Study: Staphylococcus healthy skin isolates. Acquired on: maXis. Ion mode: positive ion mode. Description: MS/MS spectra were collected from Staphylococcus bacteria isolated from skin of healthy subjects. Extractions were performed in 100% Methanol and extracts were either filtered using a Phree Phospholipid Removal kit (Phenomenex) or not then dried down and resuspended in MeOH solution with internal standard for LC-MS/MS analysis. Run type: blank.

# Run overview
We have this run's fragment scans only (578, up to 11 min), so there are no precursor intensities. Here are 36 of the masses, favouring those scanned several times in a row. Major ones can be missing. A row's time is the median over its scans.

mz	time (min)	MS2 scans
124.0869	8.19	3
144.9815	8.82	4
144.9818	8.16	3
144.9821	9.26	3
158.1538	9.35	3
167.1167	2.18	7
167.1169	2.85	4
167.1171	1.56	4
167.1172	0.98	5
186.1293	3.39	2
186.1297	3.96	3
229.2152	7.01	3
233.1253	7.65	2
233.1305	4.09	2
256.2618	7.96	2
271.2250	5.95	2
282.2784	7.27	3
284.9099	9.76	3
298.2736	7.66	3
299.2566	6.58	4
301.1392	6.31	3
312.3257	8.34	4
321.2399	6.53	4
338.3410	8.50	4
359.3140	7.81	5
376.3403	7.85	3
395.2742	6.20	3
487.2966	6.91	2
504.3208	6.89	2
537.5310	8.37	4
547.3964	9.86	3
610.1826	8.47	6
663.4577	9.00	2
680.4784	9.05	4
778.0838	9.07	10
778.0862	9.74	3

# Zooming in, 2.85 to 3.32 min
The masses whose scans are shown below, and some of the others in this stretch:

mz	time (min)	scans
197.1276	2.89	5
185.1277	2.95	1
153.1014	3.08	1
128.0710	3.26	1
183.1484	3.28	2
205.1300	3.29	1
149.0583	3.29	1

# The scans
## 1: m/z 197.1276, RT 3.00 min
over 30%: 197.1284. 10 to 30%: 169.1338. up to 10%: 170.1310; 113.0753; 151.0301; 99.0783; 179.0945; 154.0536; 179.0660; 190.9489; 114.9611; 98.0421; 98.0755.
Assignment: Tentative composition C10H17N2O2+.
Assigned peaks: 197.1284 precursor; 169.1338 C9H17N2O+ (loss of CO)

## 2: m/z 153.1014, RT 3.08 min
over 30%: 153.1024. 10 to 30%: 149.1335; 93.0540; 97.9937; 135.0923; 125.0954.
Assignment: Tentative composition C8H13N2O+.

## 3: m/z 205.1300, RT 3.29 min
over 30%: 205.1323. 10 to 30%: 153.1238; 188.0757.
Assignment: The ion is C10H18N2NaO+. This ion alone may not settle the call.

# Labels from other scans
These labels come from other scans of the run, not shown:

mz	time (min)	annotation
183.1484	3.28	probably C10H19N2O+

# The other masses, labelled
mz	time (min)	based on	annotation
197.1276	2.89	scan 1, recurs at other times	tentatively C10H17N2O2+ (perhaps background, or a peak's tail)
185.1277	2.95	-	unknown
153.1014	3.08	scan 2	tentatively C8H13N2O+
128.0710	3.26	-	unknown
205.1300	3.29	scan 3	probably C10H18N2NaO+
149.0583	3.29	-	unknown